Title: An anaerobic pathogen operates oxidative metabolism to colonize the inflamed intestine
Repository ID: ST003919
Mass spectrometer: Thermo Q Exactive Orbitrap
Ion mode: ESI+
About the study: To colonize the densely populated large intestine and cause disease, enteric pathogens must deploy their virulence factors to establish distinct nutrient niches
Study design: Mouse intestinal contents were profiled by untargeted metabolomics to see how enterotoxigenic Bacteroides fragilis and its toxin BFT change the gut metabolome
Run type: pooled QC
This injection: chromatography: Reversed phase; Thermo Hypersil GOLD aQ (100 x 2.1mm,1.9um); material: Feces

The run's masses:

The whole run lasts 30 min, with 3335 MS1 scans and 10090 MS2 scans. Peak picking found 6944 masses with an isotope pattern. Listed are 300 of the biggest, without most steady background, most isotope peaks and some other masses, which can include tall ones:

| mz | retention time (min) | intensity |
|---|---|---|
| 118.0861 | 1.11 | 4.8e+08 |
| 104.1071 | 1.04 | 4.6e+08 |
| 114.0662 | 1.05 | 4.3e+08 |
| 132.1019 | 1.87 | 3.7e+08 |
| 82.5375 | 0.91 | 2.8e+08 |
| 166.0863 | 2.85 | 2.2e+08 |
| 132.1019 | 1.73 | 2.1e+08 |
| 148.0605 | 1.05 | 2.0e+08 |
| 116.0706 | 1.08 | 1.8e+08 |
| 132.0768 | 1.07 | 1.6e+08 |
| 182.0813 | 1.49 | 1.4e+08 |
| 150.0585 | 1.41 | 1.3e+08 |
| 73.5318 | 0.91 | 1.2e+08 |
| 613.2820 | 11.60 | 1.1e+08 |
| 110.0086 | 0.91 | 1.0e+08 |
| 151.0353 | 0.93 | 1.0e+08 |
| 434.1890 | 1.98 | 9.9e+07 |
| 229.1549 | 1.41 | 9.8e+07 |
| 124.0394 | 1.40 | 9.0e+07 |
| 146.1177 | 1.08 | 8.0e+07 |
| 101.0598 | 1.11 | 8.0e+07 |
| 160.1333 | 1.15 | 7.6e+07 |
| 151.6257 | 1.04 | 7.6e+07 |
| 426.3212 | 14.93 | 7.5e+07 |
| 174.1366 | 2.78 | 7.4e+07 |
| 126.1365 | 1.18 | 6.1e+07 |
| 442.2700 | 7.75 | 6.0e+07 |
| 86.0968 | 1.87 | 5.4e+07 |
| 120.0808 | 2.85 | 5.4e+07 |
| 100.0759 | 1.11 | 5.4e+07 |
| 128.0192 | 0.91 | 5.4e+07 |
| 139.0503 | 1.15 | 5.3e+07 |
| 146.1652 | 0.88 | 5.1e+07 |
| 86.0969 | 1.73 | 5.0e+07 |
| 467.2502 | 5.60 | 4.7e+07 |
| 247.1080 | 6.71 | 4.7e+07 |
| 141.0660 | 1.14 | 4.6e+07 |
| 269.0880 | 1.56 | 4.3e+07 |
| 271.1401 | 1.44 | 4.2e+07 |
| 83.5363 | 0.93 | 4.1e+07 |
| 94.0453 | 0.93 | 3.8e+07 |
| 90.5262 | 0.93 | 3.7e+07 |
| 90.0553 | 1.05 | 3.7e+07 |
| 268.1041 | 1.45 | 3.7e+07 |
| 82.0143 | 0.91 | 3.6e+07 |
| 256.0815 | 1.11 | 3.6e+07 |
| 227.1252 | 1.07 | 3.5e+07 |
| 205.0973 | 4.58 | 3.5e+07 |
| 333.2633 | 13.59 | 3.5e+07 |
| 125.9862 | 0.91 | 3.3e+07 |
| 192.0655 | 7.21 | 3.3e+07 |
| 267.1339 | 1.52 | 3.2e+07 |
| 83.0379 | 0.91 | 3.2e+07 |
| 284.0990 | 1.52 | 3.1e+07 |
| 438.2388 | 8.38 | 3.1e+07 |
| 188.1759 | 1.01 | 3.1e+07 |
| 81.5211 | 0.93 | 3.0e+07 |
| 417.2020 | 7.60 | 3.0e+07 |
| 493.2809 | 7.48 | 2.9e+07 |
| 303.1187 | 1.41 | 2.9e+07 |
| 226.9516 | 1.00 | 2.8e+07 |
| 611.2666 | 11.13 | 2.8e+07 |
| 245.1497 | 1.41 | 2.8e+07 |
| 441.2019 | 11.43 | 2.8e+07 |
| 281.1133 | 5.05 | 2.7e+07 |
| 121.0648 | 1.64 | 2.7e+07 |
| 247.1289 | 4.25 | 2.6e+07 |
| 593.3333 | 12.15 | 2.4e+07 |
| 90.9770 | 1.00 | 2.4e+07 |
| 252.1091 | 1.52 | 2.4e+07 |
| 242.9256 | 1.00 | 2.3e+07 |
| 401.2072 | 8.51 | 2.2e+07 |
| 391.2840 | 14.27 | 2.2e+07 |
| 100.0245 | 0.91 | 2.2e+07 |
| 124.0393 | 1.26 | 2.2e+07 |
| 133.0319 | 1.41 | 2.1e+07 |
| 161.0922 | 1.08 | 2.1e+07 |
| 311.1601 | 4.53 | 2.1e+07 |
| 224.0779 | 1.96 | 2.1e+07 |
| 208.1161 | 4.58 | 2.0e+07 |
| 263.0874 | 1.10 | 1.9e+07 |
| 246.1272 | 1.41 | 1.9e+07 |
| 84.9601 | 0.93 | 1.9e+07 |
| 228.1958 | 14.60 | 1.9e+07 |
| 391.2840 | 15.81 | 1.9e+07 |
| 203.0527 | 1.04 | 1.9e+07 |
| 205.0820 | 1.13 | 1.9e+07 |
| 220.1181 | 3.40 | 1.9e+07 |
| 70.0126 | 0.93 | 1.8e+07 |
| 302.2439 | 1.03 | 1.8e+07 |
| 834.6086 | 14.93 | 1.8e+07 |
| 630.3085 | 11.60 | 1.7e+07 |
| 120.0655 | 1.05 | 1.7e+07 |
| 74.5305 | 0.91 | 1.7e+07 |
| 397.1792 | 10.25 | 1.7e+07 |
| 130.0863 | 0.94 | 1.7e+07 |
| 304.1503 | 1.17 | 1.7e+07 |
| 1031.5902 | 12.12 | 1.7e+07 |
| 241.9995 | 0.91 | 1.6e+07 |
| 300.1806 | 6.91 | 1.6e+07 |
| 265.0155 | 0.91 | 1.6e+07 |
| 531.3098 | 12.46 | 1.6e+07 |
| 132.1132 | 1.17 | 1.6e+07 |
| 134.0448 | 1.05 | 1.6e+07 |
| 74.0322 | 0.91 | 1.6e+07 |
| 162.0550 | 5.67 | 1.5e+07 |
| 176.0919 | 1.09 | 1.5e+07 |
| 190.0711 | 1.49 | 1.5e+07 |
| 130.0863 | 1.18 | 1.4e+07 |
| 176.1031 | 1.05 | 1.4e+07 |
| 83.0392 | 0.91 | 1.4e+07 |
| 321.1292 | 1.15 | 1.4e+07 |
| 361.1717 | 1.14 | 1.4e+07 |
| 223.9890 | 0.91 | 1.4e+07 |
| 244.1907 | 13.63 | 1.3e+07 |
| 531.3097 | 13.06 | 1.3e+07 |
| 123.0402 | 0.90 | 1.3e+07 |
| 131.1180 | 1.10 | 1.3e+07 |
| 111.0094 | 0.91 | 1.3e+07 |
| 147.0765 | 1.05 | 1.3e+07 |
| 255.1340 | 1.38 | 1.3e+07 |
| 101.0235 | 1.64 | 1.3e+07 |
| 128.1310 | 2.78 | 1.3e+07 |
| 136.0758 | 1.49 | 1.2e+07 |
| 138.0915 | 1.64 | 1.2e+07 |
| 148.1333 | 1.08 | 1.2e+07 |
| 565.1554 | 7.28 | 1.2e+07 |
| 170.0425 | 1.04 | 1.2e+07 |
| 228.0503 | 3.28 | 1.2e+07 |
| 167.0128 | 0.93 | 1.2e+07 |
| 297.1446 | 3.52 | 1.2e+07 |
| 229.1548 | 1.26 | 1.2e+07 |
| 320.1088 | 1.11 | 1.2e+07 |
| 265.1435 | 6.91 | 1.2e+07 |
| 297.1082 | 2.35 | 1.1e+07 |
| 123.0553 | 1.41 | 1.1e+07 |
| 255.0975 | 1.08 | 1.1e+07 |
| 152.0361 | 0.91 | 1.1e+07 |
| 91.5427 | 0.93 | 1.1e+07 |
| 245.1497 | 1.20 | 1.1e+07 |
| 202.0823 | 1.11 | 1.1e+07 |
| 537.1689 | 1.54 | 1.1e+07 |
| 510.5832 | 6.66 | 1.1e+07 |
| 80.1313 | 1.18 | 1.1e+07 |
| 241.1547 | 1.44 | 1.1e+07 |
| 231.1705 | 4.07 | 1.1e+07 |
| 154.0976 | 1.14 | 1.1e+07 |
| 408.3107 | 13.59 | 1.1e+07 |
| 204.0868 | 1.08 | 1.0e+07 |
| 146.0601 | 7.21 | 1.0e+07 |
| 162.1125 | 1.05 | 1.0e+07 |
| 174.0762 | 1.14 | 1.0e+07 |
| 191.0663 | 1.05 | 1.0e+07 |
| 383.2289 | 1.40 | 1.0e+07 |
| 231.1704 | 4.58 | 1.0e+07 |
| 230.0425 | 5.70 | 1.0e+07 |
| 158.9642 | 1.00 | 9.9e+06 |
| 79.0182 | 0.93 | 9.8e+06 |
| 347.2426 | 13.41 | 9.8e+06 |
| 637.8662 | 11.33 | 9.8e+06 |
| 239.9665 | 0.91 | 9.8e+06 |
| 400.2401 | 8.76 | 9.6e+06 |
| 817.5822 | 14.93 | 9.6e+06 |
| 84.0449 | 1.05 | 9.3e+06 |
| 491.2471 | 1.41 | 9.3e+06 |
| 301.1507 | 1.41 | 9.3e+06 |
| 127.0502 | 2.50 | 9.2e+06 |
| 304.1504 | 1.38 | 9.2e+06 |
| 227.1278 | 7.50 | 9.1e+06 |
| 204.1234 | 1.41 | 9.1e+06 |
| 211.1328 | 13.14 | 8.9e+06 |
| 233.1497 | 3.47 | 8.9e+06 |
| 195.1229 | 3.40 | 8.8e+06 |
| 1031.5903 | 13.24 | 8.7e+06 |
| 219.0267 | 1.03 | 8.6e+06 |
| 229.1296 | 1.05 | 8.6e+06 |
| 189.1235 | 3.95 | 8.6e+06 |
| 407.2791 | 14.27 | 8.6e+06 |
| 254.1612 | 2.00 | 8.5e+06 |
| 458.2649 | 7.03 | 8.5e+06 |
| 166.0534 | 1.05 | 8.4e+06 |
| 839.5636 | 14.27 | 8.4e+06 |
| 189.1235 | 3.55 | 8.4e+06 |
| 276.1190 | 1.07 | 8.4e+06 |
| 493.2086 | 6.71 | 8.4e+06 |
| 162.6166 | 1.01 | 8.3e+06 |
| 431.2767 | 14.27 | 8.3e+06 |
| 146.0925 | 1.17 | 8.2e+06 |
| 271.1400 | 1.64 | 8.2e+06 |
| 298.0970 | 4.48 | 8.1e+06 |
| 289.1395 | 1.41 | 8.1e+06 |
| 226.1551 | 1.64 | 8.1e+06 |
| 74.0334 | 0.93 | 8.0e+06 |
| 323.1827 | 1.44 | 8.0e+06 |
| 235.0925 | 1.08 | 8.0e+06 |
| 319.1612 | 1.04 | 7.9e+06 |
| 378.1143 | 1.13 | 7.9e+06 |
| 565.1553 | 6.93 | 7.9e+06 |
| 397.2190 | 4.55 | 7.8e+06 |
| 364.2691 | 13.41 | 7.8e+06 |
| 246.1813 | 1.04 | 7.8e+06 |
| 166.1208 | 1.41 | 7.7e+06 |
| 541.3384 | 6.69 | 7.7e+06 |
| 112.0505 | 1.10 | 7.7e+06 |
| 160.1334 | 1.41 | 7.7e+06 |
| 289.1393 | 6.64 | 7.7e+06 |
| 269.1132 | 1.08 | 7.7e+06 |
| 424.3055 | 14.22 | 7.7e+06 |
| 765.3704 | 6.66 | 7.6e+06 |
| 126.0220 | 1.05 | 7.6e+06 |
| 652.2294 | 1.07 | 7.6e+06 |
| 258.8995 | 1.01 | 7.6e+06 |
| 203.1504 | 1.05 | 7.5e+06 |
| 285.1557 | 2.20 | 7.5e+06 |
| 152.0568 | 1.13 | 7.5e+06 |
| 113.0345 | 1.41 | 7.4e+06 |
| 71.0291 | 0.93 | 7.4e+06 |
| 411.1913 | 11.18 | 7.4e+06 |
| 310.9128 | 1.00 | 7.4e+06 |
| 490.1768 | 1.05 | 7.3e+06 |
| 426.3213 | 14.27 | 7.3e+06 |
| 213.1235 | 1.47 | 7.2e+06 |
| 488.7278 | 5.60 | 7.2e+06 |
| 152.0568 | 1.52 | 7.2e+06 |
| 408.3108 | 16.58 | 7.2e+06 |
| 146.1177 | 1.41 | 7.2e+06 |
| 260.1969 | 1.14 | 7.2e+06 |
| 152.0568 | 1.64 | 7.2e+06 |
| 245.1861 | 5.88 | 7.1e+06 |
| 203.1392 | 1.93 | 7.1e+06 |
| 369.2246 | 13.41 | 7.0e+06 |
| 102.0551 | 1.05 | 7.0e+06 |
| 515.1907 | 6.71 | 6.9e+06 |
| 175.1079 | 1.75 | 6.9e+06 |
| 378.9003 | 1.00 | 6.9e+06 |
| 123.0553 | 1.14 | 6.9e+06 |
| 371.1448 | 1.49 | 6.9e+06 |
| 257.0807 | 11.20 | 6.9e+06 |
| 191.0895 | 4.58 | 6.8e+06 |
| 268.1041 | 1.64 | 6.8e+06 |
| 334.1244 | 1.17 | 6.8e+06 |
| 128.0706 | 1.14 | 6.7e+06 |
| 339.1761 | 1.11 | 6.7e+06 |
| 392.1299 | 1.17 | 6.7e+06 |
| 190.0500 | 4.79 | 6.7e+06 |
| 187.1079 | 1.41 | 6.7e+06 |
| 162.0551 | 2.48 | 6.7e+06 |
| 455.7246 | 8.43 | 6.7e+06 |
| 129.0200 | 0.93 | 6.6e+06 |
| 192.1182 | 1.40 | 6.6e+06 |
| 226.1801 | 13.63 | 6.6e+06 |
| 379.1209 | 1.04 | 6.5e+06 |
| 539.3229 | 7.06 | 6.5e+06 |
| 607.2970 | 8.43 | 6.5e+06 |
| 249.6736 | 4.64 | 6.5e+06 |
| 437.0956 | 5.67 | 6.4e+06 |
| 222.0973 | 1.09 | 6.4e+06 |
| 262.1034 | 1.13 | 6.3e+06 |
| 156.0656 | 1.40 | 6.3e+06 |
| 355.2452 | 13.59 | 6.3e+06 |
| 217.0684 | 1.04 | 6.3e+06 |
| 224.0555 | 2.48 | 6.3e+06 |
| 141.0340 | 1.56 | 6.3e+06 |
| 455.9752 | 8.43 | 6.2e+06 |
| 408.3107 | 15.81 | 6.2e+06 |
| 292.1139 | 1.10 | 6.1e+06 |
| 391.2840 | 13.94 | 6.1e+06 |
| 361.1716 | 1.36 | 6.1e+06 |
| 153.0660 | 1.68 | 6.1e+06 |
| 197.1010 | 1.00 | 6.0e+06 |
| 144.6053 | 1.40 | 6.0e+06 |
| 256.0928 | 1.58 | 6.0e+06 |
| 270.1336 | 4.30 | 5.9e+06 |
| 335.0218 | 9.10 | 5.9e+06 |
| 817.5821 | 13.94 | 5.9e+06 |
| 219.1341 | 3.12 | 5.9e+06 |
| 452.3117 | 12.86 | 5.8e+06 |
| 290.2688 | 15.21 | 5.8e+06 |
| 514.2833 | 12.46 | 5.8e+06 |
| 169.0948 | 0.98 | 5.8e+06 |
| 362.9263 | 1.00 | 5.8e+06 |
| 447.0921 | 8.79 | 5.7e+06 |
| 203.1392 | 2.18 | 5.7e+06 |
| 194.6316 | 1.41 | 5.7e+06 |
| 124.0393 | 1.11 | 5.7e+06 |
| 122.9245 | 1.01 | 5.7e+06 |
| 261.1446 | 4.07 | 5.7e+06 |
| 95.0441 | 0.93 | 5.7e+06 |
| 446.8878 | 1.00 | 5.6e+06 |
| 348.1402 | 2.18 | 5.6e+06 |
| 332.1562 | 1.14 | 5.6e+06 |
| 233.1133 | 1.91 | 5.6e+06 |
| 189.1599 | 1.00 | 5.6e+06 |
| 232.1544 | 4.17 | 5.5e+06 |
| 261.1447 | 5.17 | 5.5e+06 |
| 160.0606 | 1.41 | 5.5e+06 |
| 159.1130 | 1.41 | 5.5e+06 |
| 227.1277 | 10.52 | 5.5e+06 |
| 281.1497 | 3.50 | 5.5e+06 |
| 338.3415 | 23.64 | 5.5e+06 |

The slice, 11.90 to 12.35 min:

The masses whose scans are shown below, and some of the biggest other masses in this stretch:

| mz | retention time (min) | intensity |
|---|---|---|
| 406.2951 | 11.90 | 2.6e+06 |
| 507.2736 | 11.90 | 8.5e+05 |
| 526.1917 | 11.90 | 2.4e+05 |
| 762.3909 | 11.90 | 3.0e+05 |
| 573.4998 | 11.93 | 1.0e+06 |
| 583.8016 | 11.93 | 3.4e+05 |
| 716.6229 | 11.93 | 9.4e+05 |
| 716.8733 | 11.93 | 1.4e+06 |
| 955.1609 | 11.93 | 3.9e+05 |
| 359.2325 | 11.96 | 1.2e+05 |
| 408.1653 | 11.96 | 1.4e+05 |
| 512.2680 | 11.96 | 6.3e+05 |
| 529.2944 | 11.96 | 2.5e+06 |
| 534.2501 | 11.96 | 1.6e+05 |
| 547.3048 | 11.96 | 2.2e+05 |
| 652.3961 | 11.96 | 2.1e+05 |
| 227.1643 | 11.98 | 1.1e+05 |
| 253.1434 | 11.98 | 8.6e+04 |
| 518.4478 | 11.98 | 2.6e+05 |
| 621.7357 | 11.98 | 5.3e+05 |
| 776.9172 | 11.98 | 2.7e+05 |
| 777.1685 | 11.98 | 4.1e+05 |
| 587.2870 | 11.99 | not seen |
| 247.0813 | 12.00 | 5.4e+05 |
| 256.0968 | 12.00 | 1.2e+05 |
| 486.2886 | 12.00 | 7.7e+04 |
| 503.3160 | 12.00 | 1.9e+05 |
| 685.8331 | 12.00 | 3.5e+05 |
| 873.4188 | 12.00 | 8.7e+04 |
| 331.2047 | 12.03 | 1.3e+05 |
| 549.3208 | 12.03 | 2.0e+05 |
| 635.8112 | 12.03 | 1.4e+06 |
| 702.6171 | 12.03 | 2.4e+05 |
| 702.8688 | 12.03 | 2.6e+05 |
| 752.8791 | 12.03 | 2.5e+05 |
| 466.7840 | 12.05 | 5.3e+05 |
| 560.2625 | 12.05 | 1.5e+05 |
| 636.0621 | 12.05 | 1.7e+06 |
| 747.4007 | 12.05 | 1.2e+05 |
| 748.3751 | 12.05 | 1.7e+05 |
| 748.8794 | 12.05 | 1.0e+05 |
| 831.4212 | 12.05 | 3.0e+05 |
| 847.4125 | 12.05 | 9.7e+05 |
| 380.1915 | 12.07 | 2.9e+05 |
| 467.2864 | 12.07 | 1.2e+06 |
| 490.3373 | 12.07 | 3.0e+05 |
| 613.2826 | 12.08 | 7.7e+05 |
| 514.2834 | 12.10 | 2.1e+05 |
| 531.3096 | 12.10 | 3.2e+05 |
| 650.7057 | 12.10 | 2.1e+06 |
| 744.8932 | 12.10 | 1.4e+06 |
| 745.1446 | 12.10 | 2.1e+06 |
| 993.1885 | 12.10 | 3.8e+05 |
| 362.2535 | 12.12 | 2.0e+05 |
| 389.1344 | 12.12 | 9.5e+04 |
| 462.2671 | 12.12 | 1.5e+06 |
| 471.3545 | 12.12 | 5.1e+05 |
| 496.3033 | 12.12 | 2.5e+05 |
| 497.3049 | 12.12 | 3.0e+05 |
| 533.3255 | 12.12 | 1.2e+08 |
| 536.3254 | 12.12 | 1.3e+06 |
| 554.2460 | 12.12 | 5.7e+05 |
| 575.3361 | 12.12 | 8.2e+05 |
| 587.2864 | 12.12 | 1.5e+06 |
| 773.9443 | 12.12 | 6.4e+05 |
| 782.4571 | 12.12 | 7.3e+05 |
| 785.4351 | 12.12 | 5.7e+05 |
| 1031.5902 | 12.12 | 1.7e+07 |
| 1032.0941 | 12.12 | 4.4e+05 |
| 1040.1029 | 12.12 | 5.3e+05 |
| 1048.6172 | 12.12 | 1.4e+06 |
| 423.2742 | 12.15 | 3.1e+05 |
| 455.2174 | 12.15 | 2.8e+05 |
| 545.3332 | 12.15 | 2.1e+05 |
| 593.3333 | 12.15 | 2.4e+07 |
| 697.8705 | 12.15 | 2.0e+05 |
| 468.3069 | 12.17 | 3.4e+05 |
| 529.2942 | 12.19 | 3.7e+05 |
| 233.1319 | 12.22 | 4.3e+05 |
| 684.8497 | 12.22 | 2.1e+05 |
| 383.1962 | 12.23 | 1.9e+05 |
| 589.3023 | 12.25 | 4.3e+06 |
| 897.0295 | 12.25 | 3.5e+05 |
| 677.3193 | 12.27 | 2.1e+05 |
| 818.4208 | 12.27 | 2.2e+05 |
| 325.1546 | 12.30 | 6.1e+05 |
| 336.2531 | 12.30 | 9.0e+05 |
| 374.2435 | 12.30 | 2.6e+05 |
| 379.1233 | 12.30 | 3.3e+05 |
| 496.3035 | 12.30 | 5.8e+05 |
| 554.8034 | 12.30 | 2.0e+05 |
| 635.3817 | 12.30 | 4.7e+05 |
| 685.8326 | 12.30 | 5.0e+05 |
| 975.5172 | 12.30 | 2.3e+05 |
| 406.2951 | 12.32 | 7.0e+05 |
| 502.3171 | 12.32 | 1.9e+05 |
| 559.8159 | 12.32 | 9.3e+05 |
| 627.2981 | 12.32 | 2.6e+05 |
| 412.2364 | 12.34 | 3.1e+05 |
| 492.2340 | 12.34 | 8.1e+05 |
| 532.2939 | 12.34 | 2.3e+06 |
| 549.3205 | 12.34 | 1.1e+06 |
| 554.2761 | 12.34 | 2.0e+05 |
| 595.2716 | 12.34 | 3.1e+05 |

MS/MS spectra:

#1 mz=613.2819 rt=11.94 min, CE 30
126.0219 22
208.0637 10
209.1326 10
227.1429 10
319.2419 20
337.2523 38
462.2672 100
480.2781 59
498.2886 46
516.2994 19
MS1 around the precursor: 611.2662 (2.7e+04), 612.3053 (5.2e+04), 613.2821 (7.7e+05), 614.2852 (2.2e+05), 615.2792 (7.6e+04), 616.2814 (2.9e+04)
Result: Composition C26H49N2O10S2+; not identified further.

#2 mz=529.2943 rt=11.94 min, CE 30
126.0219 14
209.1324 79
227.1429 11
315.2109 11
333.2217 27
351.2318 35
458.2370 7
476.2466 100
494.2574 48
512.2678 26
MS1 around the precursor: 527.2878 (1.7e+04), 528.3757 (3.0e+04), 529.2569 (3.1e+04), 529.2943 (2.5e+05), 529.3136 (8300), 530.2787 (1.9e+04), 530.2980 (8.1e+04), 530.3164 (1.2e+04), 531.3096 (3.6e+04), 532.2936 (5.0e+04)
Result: Likely formula C26H41NO7S ([M+NH4]+, ion C26H45N2O7S+). (p = 0.97).
Annotated peaks: 126.0219: C2H8NO3S+ | 227.1429: C16H19O+ | 458.2370: C26H36NO4S+ | 476.2466: C26H38NO5S+ (2 H2O + NH3 lost) | 494.2574: C26H40NO6S+ (H2O + NH3 lost) | 512.2678: C26H42NO7S+ (NH3 lost)
Ranked candidates for C26H41NO7S [M+NH4]+: CC(CCC(=O)NCCS(=O)(=O)O)C1CCC2C3C(=O)CC4CC(=O)CCC4(C)C3CC(O)C12C (in silico) 0.13 | other 0.87

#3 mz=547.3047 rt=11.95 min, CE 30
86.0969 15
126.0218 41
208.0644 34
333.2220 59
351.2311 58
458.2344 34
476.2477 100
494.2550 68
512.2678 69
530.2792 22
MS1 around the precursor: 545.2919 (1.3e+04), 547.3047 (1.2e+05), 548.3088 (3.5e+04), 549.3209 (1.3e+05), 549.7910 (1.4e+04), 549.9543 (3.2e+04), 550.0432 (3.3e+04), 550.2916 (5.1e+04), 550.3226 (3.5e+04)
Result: Likely formula C26H43NO8S ([M+NH4]+, ion C26H47N2O8S+). (p = 0.98). Class: Steroids and steroid derivatives.
Annotated peaks: 86.0969: C5H12N+ | 126.0218: C2H8NO3S+ | 208.0644: C7H14NO4S+ | 458.2344: C23H38O7S+• | 476.2477: C26H38NO5S+ | 512.2678: C26H42NO7S+ (H2O + NH3 lost) | 530.2792: C26H44NO8S+ (NH3 lost)

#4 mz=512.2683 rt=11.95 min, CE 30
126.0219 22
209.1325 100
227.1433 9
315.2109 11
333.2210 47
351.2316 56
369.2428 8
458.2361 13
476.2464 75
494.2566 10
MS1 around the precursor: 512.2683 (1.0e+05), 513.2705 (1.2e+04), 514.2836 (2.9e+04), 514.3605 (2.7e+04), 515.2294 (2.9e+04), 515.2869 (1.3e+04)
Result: Appears at about the same time as scan 2, and together they fit one molecule, C26H41NO7S, as [M+NH4]+ there and [M+H]+ here. That would make the ion C26H42NO7S+.
Annotated peaks: 126.0219: C2H8NO3S+ | 209.1325: C16H17+ | 227.1433: C16H19O+ | 315.2109: C24H27+ | 333.2210: C24H29O+ | 351.2316: C24H31O2+ | 369.2428: C24H33O3+ | 458.2361: C26H36NO4S+ (3 H2O lost) | 476.2464: C26H38NO5S+ (2 H2O lost) | 494.2566: C26H40NO6S+ (H2O lost)

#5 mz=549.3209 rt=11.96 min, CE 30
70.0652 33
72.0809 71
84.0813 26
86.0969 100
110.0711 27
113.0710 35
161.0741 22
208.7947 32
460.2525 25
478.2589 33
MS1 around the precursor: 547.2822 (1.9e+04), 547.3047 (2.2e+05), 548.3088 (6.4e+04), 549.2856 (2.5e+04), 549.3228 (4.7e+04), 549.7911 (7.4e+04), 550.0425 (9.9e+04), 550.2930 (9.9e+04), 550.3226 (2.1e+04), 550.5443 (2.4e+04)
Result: Tentative composition C26H49N2O8S+. This ion alone may not settle the call. (p = 0.53) The spectrum may be mixed.
Annotated peaks: 70.0652: C4H8N+ | 72.0809: C4H10N+ | 84.0813: C5H10N+ | 86.0969: C5H12N+ | 113.0710: C5H9N2O+ | 161.0741: C6H13N2OS+ | 460.2525: C26H38NO4S+

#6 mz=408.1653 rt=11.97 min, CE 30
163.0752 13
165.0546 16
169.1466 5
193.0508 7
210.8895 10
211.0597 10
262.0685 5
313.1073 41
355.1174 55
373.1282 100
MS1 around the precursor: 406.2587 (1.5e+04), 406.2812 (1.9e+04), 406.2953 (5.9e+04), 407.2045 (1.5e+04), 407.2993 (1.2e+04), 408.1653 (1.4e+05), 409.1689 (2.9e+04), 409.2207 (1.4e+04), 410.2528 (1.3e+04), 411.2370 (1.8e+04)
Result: Likely formula C20H22O8 ([M+NH4]+, ion C20H26NO8+). (p = 0.99).
Annotated peaks: 163.0752: C10H11O2+ | 165.0546: C9H9O3+ | 211.0597: C10H11O5+ | 313.1073: C18H17O5+ | 355.1174: C20H19O6+ (2 H2O + NH3 lost) | 373.1282: C20H21O7+ (H2O + NH3 lost)

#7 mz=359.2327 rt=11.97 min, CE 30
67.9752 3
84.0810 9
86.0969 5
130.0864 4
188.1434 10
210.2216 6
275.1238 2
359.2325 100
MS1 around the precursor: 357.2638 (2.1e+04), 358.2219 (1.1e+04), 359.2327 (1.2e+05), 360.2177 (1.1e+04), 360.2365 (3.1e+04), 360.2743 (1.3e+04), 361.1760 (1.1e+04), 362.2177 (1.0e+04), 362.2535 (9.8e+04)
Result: Level 4: C21H30N2O3 | [M+H]+.
Annotated peaks: 84.0810: C5H10N+ | 86.0969: C5H12N+ | 130.0864: C6H12NO2+ | 188.1434: C13H18N+ | 359.2325: C21H31N2O3+ (precursor)

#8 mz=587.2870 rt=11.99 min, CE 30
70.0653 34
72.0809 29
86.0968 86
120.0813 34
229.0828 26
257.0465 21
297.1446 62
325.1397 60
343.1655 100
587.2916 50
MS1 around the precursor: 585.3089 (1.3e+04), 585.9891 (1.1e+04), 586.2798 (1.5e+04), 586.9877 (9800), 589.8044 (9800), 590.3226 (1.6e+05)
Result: Small ions: 120.0813 C8H10N+, 86.0968 C5H12N+, 72.0809 C4H10N+, 70.0653 C4H8N+.

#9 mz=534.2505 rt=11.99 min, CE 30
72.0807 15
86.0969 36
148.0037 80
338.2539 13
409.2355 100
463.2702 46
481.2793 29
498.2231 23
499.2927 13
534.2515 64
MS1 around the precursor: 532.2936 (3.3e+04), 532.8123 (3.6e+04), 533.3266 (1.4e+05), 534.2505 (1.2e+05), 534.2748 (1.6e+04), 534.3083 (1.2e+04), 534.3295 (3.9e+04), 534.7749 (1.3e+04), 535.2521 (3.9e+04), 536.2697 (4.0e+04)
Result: Appears at about the same time as scan 2, and the two masses fit one molecule, C26H41NO7S, as [M+NH4]+ there and [M+Na]+ here. That would make the ion C26H41NNaO7S+.
Annotated peaks: 72.0807: C4H10N+ | 86.0969: C5H12N+ | 338.2539: C16H36NO6+ | 409.2355: C24H34NaO4+ | 463.2702: C26H39O7+ (H2NNaS lost) | 534.2515: C26H41NNaO7S+ (precursor)

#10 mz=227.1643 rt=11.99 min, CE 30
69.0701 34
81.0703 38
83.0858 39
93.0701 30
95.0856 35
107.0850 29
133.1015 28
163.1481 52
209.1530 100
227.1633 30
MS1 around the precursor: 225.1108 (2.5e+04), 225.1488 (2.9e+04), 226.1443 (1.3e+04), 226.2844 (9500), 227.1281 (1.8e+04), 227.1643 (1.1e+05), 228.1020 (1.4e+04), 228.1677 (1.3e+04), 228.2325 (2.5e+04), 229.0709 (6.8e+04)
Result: Composition C13H23O3+; not identified further. (p = 0.99).
Annotated peaks: 69.0701: C5H9+ | 81.0703: C6H9+ | 83.0858: C6H11+ | 93.0701: C7H9+ | 95.0856: C7H11+ | 107.0850: C8H11+ | 133.1015: C10H13+ | 163.1481: C12H19+ (CH2O2 + H2O lost) | 209.1530: C13H21O2+ (H2O lost) | 227.1633: C13H23O3+ (precursor)

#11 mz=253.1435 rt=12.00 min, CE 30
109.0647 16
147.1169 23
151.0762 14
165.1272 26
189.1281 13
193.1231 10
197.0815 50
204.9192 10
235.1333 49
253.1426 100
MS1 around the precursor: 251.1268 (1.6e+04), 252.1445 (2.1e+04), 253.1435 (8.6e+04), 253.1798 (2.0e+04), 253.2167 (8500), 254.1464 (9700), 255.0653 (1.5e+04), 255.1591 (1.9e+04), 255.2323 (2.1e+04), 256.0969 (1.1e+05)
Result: Tentative composition C14H21O4+. (p = 0.87).
Annotated peaks: 109.0647: C7H9O+ | 147.1169: C11H15+ | 151.0762: C9H11O2+ | 165.1272: C11H17O+ (C3H4O3 lost) | 189.1281: C13H17O+ (CH2O2 + H2O lost) | 193.1231: C12H17O2+ (C2H4O2 lost) | 197.0815: C10H13O4+ (C4H8 lost) | 235.1333: C14H19O3+ (H2O lost) | 253.1426: C14H21O4+ (precursor)

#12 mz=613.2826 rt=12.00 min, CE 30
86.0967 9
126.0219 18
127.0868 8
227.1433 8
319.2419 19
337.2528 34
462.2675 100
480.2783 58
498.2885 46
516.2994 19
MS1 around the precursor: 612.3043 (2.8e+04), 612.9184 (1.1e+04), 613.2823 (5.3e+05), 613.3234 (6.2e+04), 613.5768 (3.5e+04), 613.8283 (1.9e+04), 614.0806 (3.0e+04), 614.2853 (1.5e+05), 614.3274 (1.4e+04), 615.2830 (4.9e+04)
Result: Composition C26H49N2O10S2+; not identified further.

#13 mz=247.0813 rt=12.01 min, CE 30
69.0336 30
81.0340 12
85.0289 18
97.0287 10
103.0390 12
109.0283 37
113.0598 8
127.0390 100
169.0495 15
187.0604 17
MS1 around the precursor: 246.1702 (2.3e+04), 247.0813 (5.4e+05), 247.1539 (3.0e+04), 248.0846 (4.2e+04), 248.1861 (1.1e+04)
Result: Composition C10H15O7+; not identified further. (p = 1.00).
Annotated peaks: 69.0336: C4H5O+ | 81.0340: C5H5O+ | 85.0289: C4H5O2+ | 97.0287: C5H5O2+ | 103.0390: C4H7O3+ | 109.0283: C6H5O2+ | 113.0598: C6H9O2+ | 127.0390: C6H7O3+ | 169.0495: C8H9O4+ (C2H6O3 lost) | 187.0604: C8H11O5+ (C2H4O2 lost)
Ranked candidates: CC(=O)OC1C2COC(O2)C(OC(C)=O)C1O as [M+H]+ 0.09 | cellulose acetate, CC(=O)OCC1OC(O)C(OC(C)=O)C(O)C1O as [M+H-H2O]+ 0.05 | CC(=O)OC1C2OCC(O2)C(O)C1OC(C)=O as [M+H]+ 0.04 | CC(=O)OCC1OC(O)(COC(C)=O)C(O)C1O as [M+H-H2O]+ 0.04 | other 0.78

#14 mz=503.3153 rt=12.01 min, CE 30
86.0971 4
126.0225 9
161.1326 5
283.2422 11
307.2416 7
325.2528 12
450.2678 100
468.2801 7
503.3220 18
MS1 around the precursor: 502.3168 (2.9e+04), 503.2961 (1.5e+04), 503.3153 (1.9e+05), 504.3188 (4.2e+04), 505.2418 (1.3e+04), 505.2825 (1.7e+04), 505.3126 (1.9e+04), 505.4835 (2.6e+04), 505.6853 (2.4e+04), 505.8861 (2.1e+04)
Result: CC(CC(=O)NCCS(=O)(=O)O)C1CCC2C3C(O)CC4CC(O)CCC4(C)C3CCC12C or a close isomer (C25H43NO6S, [M+NH4]+). (p = 0.91). Class: Steroids and steroid derivatives.
Annotated peaks: 86.0971: C5H12N+ | 126.0225: C2H8NO3S+ | 161.1326: C12H17+ | 325.2528: C23H33O+ | 450.2678: C25H40NO4S+ (2 H2O + NH3 lost)
Ranked candidates for C25H43NO6S [M+NH4]+: CC(CC(=O)NCCS(=O)(=O)O)C1CCC2C3C(O)CC4CC(O)CCC4(C)C3CCC12C 0.42 | CC(CC(=O)NCCS(=O)(=O)O)C1CCC2C1C(C)CC1C2C(O)CC2CC(O)CCC21C 0.12 | CC12CCC(O)CC1CCC1C2CC(O)C2(C)C(CCCC(=O)NCCS(=O)(=O)O)CCC12 0.06 | other 0.40

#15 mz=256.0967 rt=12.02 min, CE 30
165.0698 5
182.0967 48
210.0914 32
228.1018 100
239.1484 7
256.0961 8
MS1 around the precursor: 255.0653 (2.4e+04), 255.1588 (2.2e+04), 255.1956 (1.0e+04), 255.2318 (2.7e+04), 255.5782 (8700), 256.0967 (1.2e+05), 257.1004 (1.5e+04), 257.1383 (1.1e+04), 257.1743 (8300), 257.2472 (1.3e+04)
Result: Likely formula C15H13NO3 ([M+H]+, ion C15H14NO3+). (p = 0.79).
Annotated peaks: 165.0698: C13H9+ (C2H5NO3 lost) | 182.0967: C13H12N+ (C2H2O3 lost) | 210.0914: C14H12NO+ (CH2O2 lost) | 228.1018: C14H14NO2+ (CO lost) | 256.0961: C15H14NO3+ (precursor)
Ranked candidates for C15H13NO3 [M+H]+: O=Cc1ccc2n1C(Cc1ccccc1)C(=O)OC2 0.31 | other 0.69

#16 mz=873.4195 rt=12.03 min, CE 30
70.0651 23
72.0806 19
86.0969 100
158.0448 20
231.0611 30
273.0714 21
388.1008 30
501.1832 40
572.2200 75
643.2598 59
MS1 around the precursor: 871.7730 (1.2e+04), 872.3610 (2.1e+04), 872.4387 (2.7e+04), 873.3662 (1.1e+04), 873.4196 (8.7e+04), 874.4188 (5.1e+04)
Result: Small ions: 158.0448 C6H8NO4+, 86.0969 C5H12N+, 72.0806 C4H10N+, 70.0651 C4H8N+.

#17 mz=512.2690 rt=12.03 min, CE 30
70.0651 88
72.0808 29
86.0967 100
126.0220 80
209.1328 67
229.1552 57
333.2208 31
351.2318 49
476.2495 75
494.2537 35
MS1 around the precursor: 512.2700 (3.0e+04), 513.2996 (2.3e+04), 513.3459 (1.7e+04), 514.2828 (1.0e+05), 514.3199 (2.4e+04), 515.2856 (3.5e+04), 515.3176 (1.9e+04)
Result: Comes out with scan 2, and together they fit one molecule, C26H41NO7S, as [M+NH4]+ there and [M+H]+ here. So this ion is probably C26H42NO7S+.
Annotated peaks: 70.0651: C4H8N+ | 72.0808: C4H10N+ | 86.0967: C5H12N+ | 126.0220: C2H8NO3S+ | 209.1328: C16H17+ | 333.2208: C24H29O+ | 351.2318: C24H31O2+
Ranked candidates for C26H41NO7S [M+H]+: CC(CCC(=O)NCCS(=O)(=O)O)C1CCC2C3C(O)CC4=CC(=O)CCC4(C)C3CC(O)C12C (in silico) 0.10 | other 0.90

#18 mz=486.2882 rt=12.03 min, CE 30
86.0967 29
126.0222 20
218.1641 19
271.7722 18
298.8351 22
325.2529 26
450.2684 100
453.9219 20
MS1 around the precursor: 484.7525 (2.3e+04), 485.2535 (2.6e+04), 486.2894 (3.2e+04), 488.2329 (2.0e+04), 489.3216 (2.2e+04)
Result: Appears at about the same time as scan 14, and together they fit one molecule, C25H43NO6S, as [M+NH4]+ there and [M+H]+ here. The ion is then C25H44NO6S+.
Annotated peaks: 86.0967: C5H12N+ | 126.0222: C2H8NO3S+ | 325.2529: C23H33O+ | 450.2684: C25H40NO4S+ (2 H2O lost)
Ranked candidates for C25H43NO6S [M+H]+: CC(CC(=O)NCCS(=O)(=O)O)C1CCC2C1C(C)CC1C2C(O)CC2CC(O)CCC21C 0.20 | CC(CC(=O)NCCS(=O)(=O)O)C1CCC2C3C(O)CC4CC(O)CCC4(C)C3CCC12C 0.06 | CC(CCC(=O)NCS(=O)(=O)O)C1CCC2C3C(O)CC4CC(O)CCC4(C)C3CCC12C 0.04 | other 0.70

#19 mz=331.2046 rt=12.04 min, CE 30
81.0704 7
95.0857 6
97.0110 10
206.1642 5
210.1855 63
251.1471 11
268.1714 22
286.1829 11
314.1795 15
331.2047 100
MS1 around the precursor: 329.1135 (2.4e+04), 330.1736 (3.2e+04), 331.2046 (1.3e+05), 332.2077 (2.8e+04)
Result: Composition C16H31N2O3S+; not identified further. (p = 0.96).
Annotated peaks: 81.0704: C6H9+ | 95.0857: C7H11+ | 97.0110: C5H5S+ | 210.1855: C13H24NO+ | 251.1471: C15H23OS+ | 286.1829: C15H28NO2S+ (CH3NO lost) | 314.1795: C16H28NO3S+ (NH3 lost) | 331.2047: C16H31N2O3S+ (precursor)

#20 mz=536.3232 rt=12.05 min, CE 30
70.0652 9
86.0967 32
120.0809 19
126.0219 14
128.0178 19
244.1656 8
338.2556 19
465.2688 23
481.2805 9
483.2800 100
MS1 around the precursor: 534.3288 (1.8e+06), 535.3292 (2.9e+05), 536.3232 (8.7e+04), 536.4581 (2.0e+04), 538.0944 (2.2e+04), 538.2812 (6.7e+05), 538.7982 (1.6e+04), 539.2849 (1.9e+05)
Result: Small ions: 120.0809 C8H10N+, 86.0967 C5H12N+, 70.0652 C4H8N+.

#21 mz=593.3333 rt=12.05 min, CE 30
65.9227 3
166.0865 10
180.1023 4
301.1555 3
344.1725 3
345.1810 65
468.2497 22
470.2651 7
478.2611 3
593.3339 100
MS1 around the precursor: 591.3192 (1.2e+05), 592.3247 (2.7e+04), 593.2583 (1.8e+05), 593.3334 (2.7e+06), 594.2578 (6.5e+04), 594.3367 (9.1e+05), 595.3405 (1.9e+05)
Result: Tentatively Urobilinogen, CCC1=C(C)C(Cc2[nH]c(Cc3[nH]c(CC4NC(=O)C(C)=C4CC)c(C)c3CCC(=O)O)c(CCC(=O)O)c2C)NC1=O (C33H44N4O6, [M+H]+). (p = 0.53).
Annotated peaks: 166.0865: C9H12NO2+ | 180.1023: C10H14NO2+ | 301.1555: C17H21N2O3+ | 345.1810: C19H25N2O4+ | 468.2497: C26H34N3O5+ | 470.2651: C26H36N3O5+ | 593.3339: C33H45N4O6+ (precursor)
Ranked candidates for C33H44N4O6 [M+H]+: Urobilinogen, CCC1=C(C)C(Cc2[nH]c(Cc3[nH]c(CC4NC(=O)C(C)=C4CC)c(C)c3CCC(=O)O)c(CCC(=O)O)c2C)NC1=O 0.53 | other 0.47

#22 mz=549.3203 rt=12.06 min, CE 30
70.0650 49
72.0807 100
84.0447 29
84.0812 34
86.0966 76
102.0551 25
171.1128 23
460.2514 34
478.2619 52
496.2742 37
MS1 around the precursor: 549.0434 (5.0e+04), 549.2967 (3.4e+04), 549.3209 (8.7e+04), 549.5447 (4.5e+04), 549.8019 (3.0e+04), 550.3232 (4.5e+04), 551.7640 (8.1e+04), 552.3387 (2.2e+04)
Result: Tentative composition C26H49N2O8S+. This spectrum alone may not be enough to confirm it. (p = 0.73) The spectrum may be mixed.
Annotated peaks: 70.0650: C4H8N+ | 72.0807: C4H10N+ | 84.0447: C4H6NO+ | 84.0812: C5H10N+ | 86.0966: C5H12N+ | 102.0551: C4H8NO2+ | 171.1128: C8H15N2O2+ | 460.2514: C26H38NO4S+ | 478.2619: C26H40NO5S+ | 496.2742: C26H42NO6S+ (2 H2O + NH3 lost)

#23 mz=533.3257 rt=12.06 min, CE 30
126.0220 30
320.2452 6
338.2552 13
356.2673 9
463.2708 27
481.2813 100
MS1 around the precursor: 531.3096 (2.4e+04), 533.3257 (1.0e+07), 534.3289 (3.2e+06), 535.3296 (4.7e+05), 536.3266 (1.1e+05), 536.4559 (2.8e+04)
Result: Tentative composition C26H49N2O7S+.

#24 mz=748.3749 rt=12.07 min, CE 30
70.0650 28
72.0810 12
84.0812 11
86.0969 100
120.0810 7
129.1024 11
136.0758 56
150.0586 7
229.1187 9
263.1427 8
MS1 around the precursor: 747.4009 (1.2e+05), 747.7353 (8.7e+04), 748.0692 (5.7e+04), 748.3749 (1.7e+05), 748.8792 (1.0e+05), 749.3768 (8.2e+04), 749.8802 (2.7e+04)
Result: Small ions: 136.0758 C8H10NO+, 129.1024 C6H13N2O+, 120.0810 C8H10N+, 86.0969 C5H12N+, 84.0812 C5H10N+, 72.0810 C4H10N+, 70.0650 C4H8N+. The spectrum may be mixed.

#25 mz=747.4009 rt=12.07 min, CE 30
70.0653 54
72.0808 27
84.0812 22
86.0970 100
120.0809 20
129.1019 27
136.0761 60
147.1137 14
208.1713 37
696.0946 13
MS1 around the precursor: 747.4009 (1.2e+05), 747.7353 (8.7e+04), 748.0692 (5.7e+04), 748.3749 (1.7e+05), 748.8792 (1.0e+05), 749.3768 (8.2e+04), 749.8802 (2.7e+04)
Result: Small ions: 136.0761 C8H10NO+, 129.1019 C6H13N2O+, 120.0809 C8H10N+, 86.0970 C5H12N+, 84.0812 C5H10N+, 72.0808 C4H10N+, 70.0653 C4H8N+. Ranked ion formulas (unconfirmed): C46H55N2O7+ 0.12.

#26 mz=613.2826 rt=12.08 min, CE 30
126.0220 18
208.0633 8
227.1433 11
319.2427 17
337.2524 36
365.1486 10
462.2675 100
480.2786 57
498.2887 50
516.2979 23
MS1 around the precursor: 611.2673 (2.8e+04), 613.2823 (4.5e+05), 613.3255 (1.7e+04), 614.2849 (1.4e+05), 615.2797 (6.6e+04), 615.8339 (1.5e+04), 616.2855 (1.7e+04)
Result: Composition C26H49N2O10S2+; not identified further.

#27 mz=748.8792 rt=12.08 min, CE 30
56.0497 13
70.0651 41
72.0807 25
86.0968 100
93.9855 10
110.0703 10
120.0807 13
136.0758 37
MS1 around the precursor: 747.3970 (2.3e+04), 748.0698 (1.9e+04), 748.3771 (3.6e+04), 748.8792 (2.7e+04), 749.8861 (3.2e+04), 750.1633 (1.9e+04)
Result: Small ions: 136.0758 C8H10NO+, 120.0807 C8H10N+, 86.0968 C5H12N+, 72.0807 C4H10N+, 70.0651 C4H8N+, 56.0497 C3H6N+. The spectrum may be mixed.

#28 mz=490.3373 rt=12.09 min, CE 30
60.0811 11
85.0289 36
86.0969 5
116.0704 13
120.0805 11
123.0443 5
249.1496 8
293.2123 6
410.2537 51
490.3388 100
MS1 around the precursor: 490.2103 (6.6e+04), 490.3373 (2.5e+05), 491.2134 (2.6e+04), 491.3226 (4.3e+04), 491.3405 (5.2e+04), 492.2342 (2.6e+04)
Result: Composition C25H48NO8+; not identified further. (p = 0.98).
Annotated peaks: 60.0811: C3H10N+ | 85.0289: C4H5O2+ | 86.0969: C5H12N+ | 116.0704: C5H10NO2+ | 120.0805: C8H10N+ | 123.0443: C7H7O2+ | 249.1496: C15H21O3+ | 410.2537: C22H36NO6+ | 490.3388: C25H48NO8+ (precursor)

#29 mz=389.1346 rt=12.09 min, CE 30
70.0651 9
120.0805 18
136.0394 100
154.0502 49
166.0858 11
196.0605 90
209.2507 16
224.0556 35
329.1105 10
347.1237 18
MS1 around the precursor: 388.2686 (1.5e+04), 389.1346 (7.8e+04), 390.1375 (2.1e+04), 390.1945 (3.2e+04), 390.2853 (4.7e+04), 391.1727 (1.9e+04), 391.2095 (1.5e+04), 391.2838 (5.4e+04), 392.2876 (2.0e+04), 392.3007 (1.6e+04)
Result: Tentative composition C19H21N2O7+. (p = 0.74).
Annotated peaks: 70.0651: C4H8N+ | 120.0805: C8H10N+ | 136.0394: C7H6NO2+ | 154.0502: C7H8NO3+ | 166.0858: C9H12NO2+ | 196.0605: C9H10NO4+ | 224.0556: C10H10NO5+ | 347.1237: C17H19N2O6+ (C2H2O lost)
Ranked candidates for C19H20N2O7 [M+H]+: bis[4-(ethoxycarbonylamino)phenyl] carbonate, CCOC(=O)Nc1ccc(OC(=O)Oc2ccc(NC(=O)OCC)cc2)cc1 0.13 | other 0.87

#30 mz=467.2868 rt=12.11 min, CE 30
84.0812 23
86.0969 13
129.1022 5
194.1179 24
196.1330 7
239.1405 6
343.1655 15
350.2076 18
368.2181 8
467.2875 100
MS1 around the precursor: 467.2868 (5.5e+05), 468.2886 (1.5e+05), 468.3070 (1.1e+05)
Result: Small ions: 129.1022 C6H13N2O+, 86.0969 C5H12N+, 84.0812 C5H10N+.

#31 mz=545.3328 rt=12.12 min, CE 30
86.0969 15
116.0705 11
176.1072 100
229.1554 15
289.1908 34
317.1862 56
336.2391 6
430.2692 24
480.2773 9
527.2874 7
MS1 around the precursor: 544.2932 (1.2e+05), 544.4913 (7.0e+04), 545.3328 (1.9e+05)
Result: Likely formula C29H44N4O6 ([M+H]+, ion C29H45N4O6+). (p = 0.75).
Annotated peaks: 86.0969: C5H12N+ | 116.0705: C5H10NO2+ | 176.1072: C11H14NO+ | 229.1554: C11H21N2O3+ | 289.1908: C17H25N2O2+ | 317.1862: C18H25N2O3+ | 336.2391: C16H34NO6+ | 430.2692: C24H36N3O4+

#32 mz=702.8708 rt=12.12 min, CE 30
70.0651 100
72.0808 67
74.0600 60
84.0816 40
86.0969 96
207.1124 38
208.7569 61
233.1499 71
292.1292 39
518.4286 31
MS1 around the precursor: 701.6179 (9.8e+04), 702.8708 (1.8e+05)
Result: Small ions: 86.0969 C5H12N+, 74.0600 C3H8NO+, 72.0808 C4H10N+, 70.0651 C4H8N+.

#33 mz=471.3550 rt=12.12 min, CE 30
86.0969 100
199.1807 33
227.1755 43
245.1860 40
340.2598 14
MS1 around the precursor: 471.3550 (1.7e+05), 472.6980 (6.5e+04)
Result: Likely formula C24H46N4O5 ([M+H]+, ion C24H47N4O5+). (p = 0.99).
Annotated peaks: 86.0969: C5H12N+ | 199.1807: C11H23N2O+ | 227.1755: C12H23N2O2+ | 245.1860: C12H25N2O3+ | 340.2598: C18H34N3O3+

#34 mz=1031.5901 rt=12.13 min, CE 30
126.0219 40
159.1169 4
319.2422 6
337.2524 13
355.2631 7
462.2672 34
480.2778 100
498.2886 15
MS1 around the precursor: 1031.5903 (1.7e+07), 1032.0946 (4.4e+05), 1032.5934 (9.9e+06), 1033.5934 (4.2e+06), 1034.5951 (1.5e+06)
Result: Composition C52H91N2O14S2+; not identified further. (p = 1.00).
Annotated peaks: 126.0219: C2H8NO3S+ | 159.1169: C12H15+ | 355.2631: C24H35O2+ | 462.2672: C26H40NO4S+ | 480.2778: C26H42NO5S+ | 498.2886: C26H44NO6S+

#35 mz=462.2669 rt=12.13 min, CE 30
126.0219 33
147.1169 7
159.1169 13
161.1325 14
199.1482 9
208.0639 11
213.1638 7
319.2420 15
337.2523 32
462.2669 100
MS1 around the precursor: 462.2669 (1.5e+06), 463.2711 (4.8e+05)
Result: Elutes with scan 34, which has this ion among its fragments, so it may be a piece broken off in the ion source. Going by this scan only: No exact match. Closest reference: taurohyocholic acid, CC(CCC(=O)NCCS(=O)(=O)O)C1CCC2C3C(O)C(O)C4CC(O)CCC4(C)C3CCC12C ([M+H-2H2O]+ 480.2778), shifted by -18.0106 (-H2O). Ion formula C26H40NO4S+. The link is tentative.
Annotated peaks: 126.0219: C2H8NO3S+ | 147.1169: C11H15+ | 159.1169: C12H15+ | 161.1325: C12H17+ | 199.1482: C15H19+ | 208.0639: C7H14NO4S+ | 213.1638: C16H21+ | 319.2420: C24H31+ | 337.2523: C24H33O+ | 462.2669: C26H40NO4S+ (precursor)

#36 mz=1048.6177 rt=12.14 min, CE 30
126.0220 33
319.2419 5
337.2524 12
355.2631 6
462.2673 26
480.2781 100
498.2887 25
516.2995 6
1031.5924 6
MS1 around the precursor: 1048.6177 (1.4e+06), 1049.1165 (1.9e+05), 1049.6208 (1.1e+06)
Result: Composition C52H94N3O14S2+; not identified further. This ion alone may not settle the call. (p = 0.98).
Annotated peaks: 126.0220: C2H8NO3S+ | 355.2631: C24H35O2+ | 480.2781: C26H42NO5S+ | 498.2887: C26H44NO6S+ | 1031.5924: C52H91N2O14S2+ (NH3 lost)

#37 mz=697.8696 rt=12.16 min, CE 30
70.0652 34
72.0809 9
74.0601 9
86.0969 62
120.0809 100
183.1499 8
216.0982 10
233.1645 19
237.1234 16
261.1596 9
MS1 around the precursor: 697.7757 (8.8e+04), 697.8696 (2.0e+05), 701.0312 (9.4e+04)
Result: Small ions: 120.0809 C8H10N+, 86.0969 C5H12N+, 74.0601 C3H8NO+, 72.0809 C4H10N+, 70.0652 C4H8N+.

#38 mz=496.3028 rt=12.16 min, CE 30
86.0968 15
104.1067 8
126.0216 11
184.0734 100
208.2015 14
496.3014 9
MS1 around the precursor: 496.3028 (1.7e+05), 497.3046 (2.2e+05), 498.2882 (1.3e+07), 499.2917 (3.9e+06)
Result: Small ions: 104.1067 C5H14NO+, 86.0968 C5H12N+.

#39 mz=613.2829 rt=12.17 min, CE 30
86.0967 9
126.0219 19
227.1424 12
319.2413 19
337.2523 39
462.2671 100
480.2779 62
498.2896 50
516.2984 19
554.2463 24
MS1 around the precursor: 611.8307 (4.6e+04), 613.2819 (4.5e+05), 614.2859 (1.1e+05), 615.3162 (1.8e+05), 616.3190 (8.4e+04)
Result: Composition C26H49N2O10S2+; not identified further.

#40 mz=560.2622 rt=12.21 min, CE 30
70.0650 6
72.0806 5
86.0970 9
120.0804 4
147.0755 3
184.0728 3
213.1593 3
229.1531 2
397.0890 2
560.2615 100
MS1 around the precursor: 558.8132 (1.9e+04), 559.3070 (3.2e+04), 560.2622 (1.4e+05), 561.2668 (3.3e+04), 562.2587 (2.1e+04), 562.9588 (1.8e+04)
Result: Small ions: 120.0804 C8H10N+, 86.0970 C5H12N+, 72.0806 C4H10N+, 70.0650 C4H8N+.

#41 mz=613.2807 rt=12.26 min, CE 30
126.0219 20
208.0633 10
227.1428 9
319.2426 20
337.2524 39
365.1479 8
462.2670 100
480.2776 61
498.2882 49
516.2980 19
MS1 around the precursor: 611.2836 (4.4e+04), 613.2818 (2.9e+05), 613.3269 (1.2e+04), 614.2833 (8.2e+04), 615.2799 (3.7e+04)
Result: Composition C26H49N2O10S2+; not identified further.

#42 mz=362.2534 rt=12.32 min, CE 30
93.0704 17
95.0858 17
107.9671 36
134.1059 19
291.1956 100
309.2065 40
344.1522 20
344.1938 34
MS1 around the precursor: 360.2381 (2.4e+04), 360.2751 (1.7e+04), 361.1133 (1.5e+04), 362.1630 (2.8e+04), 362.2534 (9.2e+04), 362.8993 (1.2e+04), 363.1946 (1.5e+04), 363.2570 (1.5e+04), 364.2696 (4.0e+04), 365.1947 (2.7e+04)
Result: Tentative composition C18H36NO6+. (p = 0.59).
Annotated peaks: 93.0704: C7H9+ | 95.0858: C7H11+ | 291.1956: C18H27O3+ | 309.2065: C18H29O4+ (2 H2O + NH3 lost)
Ranked candidates for C18H32O6 [M+NH4]+: delta14-10-PhytoF, CCC(O)C=CC1OC(C(O)CCCCCCCC(=O)O)CC1O 0.14 | delta14-9-PhytoF, CCC(O)C=CC(O)C1CC(O)C(CCCCCCCC(=O)O)O1 0.04 | other 0.82

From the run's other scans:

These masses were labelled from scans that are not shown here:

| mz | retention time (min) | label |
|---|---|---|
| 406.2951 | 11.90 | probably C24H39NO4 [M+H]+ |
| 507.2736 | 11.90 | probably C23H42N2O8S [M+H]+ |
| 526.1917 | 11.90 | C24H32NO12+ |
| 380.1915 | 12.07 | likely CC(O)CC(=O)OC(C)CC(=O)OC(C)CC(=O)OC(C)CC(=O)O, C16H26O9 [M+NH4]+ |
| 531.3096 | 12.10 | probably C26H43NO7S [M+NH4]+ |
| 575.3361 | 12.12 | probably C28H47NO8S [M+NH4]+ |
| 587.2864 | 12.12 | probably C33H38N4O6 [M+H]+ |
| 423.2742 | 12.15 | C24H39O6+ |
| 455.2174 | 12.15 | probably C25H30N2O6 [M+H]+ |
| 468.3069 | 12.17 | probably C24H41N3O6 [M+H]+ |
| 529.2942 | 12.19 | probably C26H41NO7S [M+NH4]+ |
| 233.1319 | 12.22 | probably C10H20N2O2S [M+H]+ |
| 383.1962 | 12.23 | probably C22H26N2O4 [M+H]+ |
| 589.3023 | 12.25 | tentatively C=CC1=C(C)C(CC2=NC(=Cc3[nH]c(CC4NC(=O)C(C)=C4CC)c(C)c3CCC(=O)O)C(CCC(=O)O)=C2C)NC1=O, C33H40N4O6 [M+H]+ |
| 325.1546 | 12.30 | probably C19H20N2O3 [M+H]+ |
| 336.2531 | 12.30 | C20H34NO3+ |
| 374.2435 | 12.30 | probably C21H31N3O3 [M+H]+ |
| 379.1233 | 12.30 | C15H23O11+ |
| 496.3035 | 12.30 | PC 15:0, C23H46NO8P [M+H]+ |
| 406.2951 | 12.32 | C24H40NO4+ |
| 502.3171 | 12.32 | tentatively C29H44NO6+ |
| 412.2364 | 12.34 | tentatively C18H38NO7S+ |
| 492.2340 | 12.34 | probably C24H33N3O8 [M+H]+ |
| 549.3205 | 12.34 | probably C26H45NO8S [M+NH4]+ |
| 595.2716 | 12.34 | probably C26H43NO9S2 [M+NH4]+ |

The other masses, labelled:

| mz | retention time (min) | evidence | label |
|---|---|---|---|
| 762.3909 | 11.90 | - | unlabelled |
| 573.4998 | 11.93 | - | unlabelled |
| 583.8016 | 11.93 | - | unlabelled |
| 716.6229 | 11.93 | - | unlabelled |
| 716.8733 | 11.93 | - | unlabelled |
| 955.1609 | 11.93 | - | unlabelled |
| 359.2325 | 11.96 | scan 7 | probably C21H30N2O3 [M+H]+ |
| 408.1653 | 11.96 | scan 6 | probably C20H22O8 [M+NH4]+ |
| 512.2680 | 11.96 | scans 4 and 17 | probably C26H41NO7S [M+H]+ |
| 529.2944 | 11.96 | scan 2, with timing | probably [M+NH4]+ of the molecule that gives 512.2680 (C26H41NO7S) |
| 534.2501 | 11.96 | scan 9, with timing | probably [M+Na]+ of the molecule that gives 512.2680 (C26H41NO7S) |
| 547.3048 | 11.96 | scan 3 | probably C26H43NO8S [M+NH4]+ |
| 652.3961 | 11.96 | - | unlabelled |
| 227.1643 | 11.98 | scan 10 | C13H23O3+ |
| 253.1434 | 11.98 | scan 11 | tentatively C14H21O4+ |
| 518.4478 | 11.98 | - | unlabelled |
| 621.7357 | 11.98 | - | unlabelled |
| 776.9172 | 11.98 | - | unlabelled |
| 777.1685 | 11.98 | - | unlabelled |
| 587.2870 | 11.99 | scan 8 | unlabelled |
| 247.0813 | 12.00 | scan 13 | C10H15O7+ |
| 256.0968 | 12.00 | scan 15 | probably C15H13NO3 [M+H]+ |
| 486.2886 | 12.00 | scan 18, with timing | probably [M+H]+ of the molecule that gives 503.3160 (C25H43NO6S) |
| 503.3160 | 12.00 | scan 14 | CC(CC(=O)NCCS(=O)(=O)O)C1CCC2C3C(O)CC4CC(O)CCC4(C)C3CCC12C or an isomer, C25H43NO6S [M+NH4]+ |
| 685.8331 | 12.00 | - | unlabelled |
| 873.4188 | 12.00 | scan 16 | unlabelled |
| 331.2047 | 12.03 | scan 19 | C16H31N2O3S+ |
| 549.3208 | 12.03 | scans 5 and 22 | tentatively C26H49N2O8S+ (the spectrum may be mixed) |
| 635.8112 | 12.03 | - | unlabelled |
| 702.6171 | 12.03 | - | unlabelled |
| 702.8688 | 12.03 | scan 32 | unlabelled |
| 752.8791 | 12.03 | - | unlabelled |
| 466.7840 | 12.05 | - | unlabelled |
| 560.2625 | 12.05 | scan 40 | unlabelled |
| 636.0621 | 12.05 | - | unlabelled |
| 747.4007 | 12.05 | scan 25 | unlabelled |
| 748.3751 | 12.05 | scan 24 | unlabelled |
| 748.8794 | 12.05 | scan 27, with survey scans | probably an isotope peak of 748.3751 |
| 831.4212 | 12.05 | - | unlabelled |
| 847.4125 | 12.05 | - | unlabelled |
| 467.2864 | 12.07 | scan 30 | unlabelled |
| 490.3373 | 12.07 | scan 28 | C25H48NO8+ |
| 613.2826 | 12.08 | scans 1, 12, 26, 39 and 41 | probably C26H49N2O10S2+ |
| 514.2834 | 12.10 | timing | probably [M+H]+ of the molecule that gives 531.3096 (C26H43NO7S) |
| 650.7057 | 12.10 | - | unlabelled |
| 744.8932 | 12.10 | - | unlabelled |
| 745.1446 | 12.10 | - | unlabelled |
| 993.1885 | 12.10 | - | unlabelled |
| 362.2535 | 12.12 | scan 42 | tentatively C18H36NO6+ |
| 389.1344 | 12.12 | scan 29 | tentatively C19H21N2O7+ |
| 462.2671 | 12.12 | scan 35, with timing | C26H40NO4S+, probably an in-source fragment of the molecule that gives 1031.5902 (C52H91N2O14S2+) |
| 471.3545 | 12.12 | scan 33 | probably C24H46N4O5 [M+H]+ |
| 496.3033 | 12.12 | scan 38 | unlabelled |
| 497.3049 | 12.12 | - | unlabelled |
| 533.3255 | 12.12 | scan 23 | tentatively C26H49N2O7S+ |
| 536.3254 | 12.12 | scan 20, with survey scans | probably an isotope peak of 533.3255 |
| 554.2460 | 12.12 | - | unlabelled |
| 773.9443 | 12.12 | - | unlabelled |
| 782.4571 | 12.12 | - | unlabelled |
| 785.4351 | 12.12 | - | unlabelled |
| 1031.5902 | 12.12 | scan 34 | C52H91N2O14S2+ |
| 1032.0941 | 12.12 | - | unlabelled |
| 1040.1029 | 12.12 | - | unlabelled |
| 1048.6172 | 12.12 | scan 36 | probably C52H94N3O14S2+ |
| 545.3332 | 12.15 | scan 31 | probably C29H44N4O6 [M+H]+ |
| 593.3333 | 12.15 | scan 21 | tentatively Urobilinogen, C33H44N4O6 [M+H]+ |
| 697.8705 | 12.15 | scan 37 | unlabelled |
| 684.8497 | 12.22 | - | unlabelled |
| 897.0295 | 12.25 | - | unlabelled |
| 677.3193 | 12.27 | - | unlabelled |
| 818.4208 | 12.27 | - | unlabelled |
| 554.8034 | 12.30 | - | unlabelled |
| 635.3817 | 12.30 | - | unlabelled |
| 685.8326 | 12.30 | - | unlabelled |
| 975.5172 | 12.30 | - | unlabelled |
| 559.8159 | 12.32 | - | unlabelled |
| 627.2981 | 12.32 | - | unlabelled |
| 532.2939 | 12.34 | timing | probably [M+H]+ of the molecule that gives 549.3205 (C26H45NO8S) |
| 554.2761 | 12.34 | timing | probably [M+Na]+ of the molecule that gives 549.3205 (C26H45NO8S) |

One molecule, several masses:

- At 11.96 min, 3 masses probably come from one molecule, C26H41NO7S: 512.2680 [M+H]+, 534.2501 [M+Na]+ and 529.2944 [M+NH4]+.
- At 12.00 min, 2 masses probably come from one molecule, CC(CC(=O)NCCS(=O)(=O)O)C1CCC2C3C(O)CC4CC(O)CCC4(C)C3CCC12C or an isomer (C25H43NO6S): 503.3160 [M+NH4]+ and 486.2886 [M+H]+.
- At 12.10 min, 2 masses probably come from one molecule, C26H43NO7S: 531.3096 [M+NH4]+ and 514.2834 [M+H]+.
- At 12.34 min, 3 masses probably come from one molecule, C26H45NO8S: 549.3205 [M+NH4]+, 532.2939 [M+H]+ and 554.2761 [M+Na]+.